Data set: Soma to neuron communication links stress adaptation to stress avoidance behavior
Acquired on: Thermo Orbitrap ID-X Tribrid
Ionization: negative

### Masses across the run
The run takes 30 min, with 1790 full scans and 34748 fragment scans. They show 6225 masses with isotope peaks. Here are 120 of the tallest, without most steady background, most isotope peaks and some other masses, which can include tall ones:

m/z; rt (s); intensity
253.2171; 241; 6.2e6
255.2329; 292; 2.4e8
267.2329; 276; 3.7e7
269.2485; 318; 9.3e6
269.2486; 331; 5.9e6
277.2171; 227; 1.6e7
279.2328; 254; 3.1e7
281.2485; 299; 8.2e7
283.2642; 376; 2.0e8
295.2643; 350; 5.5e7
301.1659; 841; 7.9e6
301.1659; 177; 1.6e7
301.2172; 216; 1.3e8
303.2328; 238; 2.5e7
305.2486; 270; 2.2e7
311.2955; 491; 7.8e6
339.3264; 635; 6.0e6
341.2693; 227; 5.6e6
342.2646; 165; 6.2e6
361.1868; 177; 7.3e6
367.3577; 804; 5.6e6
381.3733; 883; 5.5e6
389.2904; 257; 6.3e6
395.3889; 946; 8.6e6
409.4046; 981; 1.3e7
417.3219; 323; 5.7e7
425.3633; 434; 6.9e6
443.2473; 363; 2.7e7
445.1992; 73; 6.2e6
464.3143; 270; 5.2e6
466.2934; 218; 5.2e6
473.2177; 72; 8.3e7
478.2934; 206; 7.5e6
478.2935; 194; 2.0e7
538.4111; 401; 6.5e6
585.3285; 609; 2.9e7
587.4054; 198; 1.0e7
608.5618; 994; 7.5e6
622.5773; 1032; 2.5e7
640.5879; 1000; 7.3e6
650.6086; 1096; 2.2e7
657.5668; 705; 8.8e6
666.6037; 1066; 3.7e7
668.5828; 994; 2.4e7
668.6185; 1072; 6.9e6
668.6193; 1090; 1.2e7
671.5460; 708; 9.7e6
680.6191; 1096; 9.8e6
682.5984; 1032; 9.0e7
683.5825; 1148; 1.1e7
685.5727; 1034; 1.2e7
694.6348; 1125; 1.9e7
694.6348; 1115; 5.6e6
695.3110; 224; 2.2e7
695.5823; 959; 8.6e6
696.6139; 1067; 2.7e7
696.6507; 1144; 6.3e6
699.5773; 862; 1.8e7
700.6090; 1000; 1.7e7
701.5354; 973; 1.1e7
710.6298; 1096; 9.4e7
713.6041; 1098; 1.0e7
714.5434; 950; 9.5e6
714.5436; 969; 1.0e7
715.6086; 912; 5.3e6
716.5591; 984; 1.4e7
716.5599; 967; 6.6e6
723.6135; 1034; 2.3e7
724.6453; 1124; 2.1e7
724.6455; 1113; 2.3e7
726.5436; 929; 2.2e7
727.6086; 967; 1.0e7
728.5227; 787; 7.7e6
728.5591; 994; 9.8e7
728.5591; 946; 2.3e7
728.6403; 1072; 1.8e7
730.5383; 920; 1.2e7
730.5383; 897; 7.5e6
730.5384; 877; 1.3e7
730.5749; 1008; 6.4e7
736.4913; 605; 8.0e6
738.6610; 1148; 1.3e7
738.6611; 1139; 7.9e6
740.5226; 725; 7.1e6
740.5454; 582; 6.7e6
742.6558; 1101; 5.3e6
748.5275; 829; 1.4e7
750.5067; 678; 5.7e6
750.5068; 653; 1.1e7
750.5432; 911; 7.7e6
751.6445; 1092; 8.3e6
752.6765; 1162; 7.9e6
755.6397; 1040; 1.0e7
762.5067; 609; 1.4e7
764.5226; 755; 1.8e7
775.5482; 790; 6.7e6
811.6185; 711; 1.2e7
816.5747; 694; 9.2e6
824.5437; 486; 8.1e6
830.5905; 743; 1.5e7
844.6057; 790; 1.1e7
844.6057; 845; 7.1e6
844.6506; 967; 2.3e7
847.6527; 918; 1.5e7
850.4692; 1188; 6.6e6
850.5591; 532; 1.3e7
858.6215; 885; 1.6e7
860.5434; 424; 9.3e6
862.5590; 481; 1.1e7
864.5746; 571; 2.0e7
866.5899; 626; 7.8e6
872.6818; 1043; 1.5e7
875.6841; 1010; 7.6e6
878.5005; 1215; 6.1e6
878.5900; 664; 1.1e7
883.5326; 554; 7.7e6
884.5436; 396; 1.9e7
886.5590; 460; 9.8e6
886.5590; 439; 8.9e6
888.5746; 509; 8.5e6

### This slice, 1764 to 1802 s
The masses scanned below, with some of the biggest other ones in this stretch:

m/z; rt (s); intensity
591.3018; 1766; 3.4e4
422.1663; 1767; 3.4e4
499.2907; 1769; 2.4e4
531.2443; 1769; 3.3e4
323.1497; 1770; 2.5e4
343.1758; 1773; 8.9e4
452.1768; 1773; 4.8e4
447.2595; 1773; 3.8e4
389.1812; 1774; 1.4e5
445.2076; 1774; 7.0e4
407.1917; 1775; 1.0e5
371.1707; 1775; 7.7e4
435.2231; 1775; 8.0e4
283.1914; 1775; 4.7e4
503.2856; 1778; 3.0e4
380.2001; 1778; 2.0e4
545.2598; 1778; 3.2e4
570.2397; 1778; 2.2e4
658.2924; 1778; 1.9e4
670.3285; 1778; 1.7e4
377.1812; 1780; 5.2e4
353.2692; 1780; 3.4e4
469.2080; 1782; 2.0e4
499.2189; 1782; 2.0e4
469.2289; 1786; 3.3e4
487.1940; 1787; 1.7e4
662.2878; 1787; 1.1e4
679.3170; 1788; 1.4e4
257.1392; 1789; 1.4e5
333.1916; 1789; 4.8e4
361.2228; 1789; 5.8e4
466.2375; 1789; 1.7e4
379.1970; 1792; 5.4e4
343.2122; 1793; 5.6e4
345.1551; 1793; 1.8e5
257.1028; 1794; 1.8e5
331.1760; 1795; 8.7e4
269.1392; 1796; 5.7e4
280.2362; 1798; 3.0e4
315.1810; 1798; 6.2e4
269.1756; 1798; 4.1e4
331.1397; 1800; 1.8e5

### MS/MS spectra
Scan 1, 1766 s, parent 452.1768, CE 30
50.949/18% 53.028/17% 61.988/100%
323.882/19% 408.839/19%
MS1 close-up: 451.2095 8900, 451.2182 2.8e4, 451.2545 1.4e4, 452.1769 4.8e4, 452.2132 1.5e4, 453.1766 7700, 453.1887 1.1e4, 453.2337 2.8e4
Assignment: Tentative formulas, best first: C18H30NO12- 0.36.

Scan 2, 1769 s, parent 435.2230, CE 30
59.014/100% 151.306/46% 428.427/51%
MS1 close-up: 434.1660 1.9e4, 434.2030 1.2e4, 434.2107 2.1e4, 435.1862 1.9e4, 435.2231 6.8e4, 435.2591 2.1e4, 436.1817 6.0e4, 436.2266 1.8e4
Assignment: Tentative composition C20H35O10-. This scan alone may not settle the call. (p = 0.89).
Peaks:
  59.014 C2H3O2-

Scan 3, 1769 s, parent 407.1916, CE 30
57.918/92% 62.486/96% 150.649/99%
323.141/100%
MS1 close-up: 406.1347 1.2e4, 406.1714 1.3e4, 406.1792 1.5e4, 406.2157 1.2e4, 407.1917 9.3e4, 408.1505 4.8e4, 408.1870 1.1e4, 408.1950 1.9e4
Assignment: Tentative composition C18H31O10-. This scan alone may not settle the call. Much of the strong signal is not assigned to this ion.

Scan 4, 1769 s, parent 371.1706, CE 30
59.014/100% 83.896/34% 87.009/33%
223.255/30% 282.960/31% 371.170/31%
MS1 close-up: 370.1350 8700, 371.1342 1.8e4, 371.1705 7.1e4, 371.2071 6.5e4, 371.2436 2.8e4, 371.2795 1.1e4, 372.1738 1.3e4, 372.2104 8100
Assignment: Tentative composition C18H27O8-. (p = 0.85) The spectrum may be mixed.
Peaks:
  371.170 C18H27O8- (precursor)
  87.009 C3H3O3-
  59.014 C2H3O2-

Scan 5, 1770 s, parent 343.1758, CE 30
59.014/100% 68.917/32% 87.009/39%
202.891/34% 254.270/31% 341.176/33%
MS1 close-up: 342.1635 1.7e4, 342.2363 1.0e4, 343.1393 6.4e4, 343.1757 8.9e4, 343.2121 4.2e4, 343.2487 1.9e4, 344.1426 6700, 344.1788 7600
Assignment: Tentative composition C17H27O7-. (p = 0.60) The spectrum may be mixed.
Peaks:
  87.009 C3H3O3-
  59.014 C2H3O2-

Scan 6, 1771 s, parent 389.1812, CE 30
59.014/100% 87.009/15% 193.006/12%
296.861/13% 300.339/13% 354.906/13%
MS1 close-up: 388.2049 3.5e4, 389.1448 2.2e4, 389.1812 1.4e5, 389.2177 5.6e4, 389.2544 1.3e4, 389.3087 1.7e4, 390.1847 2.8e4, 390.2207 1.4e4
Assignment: Tentative composition C18H29O9-. (p = 0.59).
Peaks:
  87.009 C3H3O3-
  59.014 C2H3O2-

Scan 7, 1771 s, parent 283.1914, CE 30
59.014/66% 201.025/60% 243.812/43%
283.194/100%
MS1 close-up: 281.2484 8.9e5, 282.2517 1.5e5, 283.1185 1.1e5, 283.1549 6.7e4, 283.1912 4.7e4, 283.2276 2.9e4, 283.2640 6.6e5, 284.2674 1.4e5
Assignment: Tentative composition C16H27O4-. This scan alone may not settle the call. The spectrum may be mixed.

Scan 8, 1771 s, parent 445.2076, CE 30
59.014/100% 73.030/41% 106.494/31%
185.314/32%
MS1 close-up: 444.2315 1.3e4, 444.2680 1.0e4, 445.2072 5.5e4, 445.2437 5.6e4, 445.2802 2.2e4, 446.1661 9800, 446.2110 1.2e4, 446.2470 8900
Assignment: Tentative composition C21H33O10-. This scan alone may not settle the call. (p = 0.83) The spectrum may be mixed.
Peaks:
  73.030 C3H5O2-
  59.014 C2H3O2-

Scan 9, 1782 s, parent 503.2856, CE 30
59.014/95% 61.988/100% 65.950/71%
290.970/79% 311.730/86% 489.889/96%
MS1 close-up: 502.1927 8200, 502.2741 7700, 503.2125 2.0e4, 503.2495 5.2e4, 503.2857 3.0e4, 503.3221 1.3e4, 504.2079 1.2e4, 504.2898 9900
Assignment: Tentative composition C25H43O10-. Another ion of the same compound would help confirm this. Much of the strong signal is not assigned to this ion. The spectrum may be mixed.

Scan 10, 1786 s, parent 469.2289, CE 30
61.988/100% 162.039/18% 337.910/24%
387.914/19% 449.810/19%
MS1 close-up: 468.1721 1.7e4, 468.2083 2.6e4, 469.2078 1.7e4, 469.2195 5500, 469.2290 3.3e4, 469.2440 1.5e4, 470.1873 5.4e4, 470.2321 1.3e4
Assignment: Tentative formulas, best first: C24H38ClN2O3S- 0.18. The spectrum may be mixed.

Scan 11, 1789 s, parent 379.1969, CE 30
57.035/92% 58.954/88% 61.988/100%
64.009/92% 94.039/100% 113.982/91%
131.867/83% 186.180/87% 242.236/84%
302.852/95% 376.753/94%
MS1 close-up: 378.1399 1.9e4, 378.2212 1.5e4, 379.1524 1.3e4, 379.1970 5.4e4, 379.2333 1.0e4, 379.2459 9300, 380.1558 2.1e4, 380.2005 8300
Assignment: Tentative composition C17H31O9-. This scan alone may not settle the call. Much of the strong signal is not assigned to this ion.

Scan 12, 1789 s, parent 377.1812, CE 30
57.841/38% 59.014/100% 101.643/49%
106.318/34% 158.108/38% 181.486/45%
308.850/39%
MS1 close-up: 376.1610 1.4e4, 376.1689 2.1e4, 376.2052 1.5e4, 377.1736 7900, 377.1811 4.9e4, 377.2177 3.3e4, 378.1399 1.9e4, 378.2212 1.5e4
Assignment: Tentative composition C17H29O9-. Much of the strong signal is not assigned to this ion. The spectrum may be mixed.

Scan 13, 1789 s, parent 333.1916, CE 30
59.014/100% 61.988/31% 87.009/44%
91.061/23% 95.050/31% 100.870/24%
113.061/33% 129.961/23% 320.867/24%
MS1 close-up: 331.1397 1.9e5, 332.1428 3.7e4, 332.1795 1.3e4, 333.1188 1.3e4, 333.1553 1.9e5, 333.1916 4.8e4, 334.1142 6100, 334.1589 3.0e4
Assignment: Tentative composition C16H29O7-. (p = 0.53) The spectrum may be mixed.
Peaks:
  113.061 C6H9O2-
  95.050 C6H7O-
  87.009 C3H3O3-
  59.014 C2H3O2-

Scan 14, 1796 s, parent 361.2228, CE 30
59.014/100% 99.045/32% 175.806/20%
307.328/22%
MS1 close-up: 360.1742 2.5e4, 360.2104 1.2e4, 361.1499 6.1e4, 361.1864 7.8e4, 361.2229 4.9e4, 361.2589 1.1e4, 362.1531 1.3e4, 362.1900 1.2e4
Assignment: The ion is C18H33O7-. (p = 0.94).
Peaks:
  99.045 C5H7O2-
  59.014 C2H3O2-

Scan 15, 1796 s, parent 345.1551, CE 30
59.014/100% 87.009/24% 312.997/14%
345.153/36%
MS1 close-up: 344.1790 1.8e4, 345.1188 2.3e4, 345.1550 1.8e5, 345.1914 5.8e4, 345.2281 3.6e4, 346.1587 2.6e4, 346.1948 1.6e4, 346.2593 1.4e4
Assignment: The ion is C16H25O8-. (p = 0.91).
Peaks:
  345.153 C16H25O8- (precursor)
  87.009 C3H3O3-
  59.014 C2H3O2-

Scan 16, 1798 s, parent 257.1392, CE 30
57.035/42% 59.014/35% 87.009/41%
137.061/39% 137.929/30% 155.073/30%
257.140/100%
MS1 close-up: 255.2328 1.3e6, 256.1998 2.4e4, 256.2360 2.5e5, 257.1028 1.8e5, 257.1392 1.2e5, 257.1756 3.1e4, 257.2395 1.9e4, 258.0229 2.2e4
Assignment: The ion is C13H21O5-. (p = 1.00).
Peaks:
  257.140 C13H21O5- (precursor)
  137.061 C8H9O2-
  87.009 C3H3O3-
  59.014 C2H3O2-
  57.035 C3H5O-

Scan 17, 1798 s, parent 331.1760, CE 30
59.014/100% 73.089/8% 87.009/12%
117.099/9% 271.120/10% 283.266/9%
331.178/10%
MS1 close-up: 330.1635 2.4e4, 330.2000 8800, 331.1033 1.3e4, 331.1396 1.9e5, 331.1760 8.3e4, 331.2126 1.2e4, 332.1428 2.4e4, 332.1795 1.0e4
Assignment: The ion is C16H27O7-. (p = 0.98).
Peaks:
  331.178 C16H27O7- (precursor)
  87.009 C3H3O3-
  59.014 C2H3O2-

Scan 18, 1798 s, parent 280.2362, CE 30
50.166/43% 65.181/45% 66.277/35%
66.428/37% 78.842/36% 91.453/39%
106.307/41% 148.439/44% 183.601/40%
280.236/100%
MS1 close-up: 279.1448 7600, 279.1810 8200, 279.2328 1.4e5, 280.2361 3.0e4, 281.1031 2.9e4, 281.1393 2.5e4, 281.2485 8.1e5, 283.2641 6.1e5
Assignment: Tentative composition C18H31O2-. The selected precursor is its M+1 isotope peak.

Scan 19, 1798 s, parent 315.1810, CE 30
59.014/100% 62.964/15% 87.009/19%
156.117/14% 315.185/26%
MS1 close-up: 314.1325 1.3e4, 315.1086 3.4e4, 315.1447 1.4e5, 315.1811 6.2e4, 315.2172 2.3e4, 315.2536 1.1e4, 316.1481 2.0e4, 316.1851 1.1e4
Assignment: The ion is C16H27O6-. (p = 0.97).
Peaks:
  87.009 C3H3O3-
  59.014 C2H3O2-

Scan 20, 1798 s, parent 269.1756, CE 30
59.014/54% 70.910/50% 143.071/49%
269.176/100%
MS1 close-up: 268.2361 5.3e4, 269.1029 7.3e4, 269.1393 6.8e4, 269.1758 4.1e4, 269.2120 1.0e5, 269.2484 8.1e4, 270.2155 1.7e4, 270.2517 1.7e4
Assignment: The ion is C15H25O4-. (p = 0.97).
Peaks:
  269.176 C15H25O4- (precursor)
  143.071 C7H11O3-
  59.014 C2H3O2-

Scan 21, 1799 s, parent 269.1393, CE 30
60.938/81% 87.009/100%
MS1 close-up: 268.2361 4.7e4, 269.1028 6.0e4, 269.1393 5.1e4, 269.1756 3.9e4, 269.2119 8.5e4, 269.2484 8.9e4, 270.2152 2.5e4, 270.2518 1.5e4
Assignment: The ion is C14H21O5-. Another ion of the same compound would help confirm this. (p = 0.90).
Peaks:
  87.009 C3H3O3-

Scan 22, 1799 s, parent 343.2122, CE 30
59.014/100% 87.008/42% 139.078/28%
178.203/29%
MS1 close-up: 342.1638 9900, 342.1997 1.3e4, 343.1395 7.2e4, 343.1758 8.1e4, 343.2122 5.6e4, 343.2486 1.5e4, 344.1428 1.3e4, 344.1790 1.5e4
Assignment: The ion is C18H31O6-. (p = 0.92).
Peaks:
  87.008 C3H3O3-
  59.014 C2H3O2-

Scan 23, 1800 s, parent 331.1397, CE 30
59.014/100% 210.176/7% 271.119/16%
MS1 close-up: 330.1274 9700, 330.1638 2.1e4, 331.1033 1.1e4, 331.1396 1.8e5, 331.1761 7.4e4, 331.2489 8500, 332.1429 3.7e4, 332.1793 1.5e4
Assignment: The ion is C15H23O8-. (p = 0.95).
Peaks:
  271.119 C13H19O6-
  59.014 C2H3O2-

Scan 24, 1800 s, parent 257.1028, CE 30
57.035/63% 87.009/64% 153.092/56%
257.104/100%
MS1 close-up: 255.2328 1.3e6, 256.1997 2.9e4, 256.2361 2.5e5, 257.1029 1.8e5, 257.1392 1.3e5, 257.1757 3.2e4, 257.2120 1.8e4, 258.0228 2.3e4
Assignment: The ion is C12H17O6-. (p = 0.96).
Peaks:
  257.104 C12H17O6- (precursor)
  153.092 C9H13O2-
  87.009 C3H3O3-
  57.035 C3H5O-

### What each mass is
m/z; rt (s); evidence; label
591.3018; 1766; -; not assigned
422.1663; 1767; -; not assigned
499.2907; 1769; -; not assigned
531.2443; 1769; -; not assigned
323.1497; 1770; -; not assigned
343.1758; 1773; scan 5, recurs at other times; tentatively C17H27O7- (the spectrum may be mixed) (perhaps background, or a peak's tail)
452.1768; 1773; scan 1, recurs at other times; not assigned (perhaps background, or a peak's tail)
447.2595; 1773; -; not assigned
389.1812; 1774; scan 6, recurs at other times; tentatively C18H29O9- (perhaps background, or a peak's tail)
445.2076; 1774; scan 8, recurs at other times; tentatively C21H33O10- (the spectrum may be mixed) (perhaps background, or a peak's tail)
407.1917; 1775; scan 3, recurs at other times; tentatively C18H31O10- (the spectrum may be mixed) (perhaps background, or a peak's tail)
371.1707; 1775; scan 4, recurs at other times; tentatively C18H27O8- (the spectrum may be mixed) (perhaps background, or a peak's tail)
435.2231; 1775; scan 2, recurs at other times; tentatively C20H35O10- (perhaps background, or a peak's tail)
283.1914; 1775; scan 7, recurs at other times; tentatively C16H27O4- (the spectrum may be mixed) (perhaps background, or a peak's tail)
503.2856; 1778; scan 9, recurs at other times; tentatively C25H43O10- (the spectrum may be mixed) (perhaps background, or a peak's tail)
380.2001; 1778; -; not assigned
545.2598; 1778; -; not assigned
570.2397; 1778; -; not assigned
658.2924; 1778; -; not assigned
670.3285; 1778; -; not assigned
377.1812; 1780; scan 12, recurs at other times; tentatively C17H29O9- (the spectrum may be mixed) (perhaps background, or a peak's tail)
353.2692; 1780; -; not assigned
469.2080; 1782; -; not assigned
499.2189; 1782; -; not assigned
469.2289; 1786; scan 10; not assigned
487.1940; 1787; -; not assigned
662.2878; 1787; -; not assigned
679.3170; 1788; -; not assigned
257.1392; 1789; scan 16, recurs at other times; C13H21O5- (perhaps background, or a peak's tail)
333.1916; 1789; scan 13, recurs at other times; tentatively C16H29O7- (the spectrum may be mixed) (perhaps background, or a peak's tail)
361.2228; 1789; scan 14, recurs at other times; C18H33O7- (perhaps background, or a peak's tail)
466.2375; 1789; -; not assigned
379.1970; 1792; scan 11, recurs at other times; tentatively C17H31O9- (the spectrum may be mixed) (perhaps background, or a peak's tail)
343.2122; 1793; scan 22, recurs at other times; C18H31O6- (perhaps background, or a peak's tail)
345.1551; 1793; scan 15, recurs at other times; C16H25O8- (perhaps background, or a peak's tail)
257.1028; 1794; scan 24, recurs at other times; C12H17O6- (perhaps background, or a peak's tail)
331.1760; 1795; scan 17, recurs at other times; C16H27O7- (perhaps background, or a peak's tail)
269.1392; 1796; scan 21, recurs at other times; probably C14H21O5- (perhaps background, or a peak's tail)
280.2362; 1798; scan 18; perhaps an isotope peak of C18H31O2-
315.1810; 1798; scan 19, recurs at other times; C16H27O6- (perhaps background, or a peak's tail)
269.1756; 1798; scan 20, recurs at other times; C15H25O4- (perhaps background, or a peak's tail)
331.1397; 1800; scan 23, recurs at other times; C15H23O8- (perhaps background, or a peak's tail)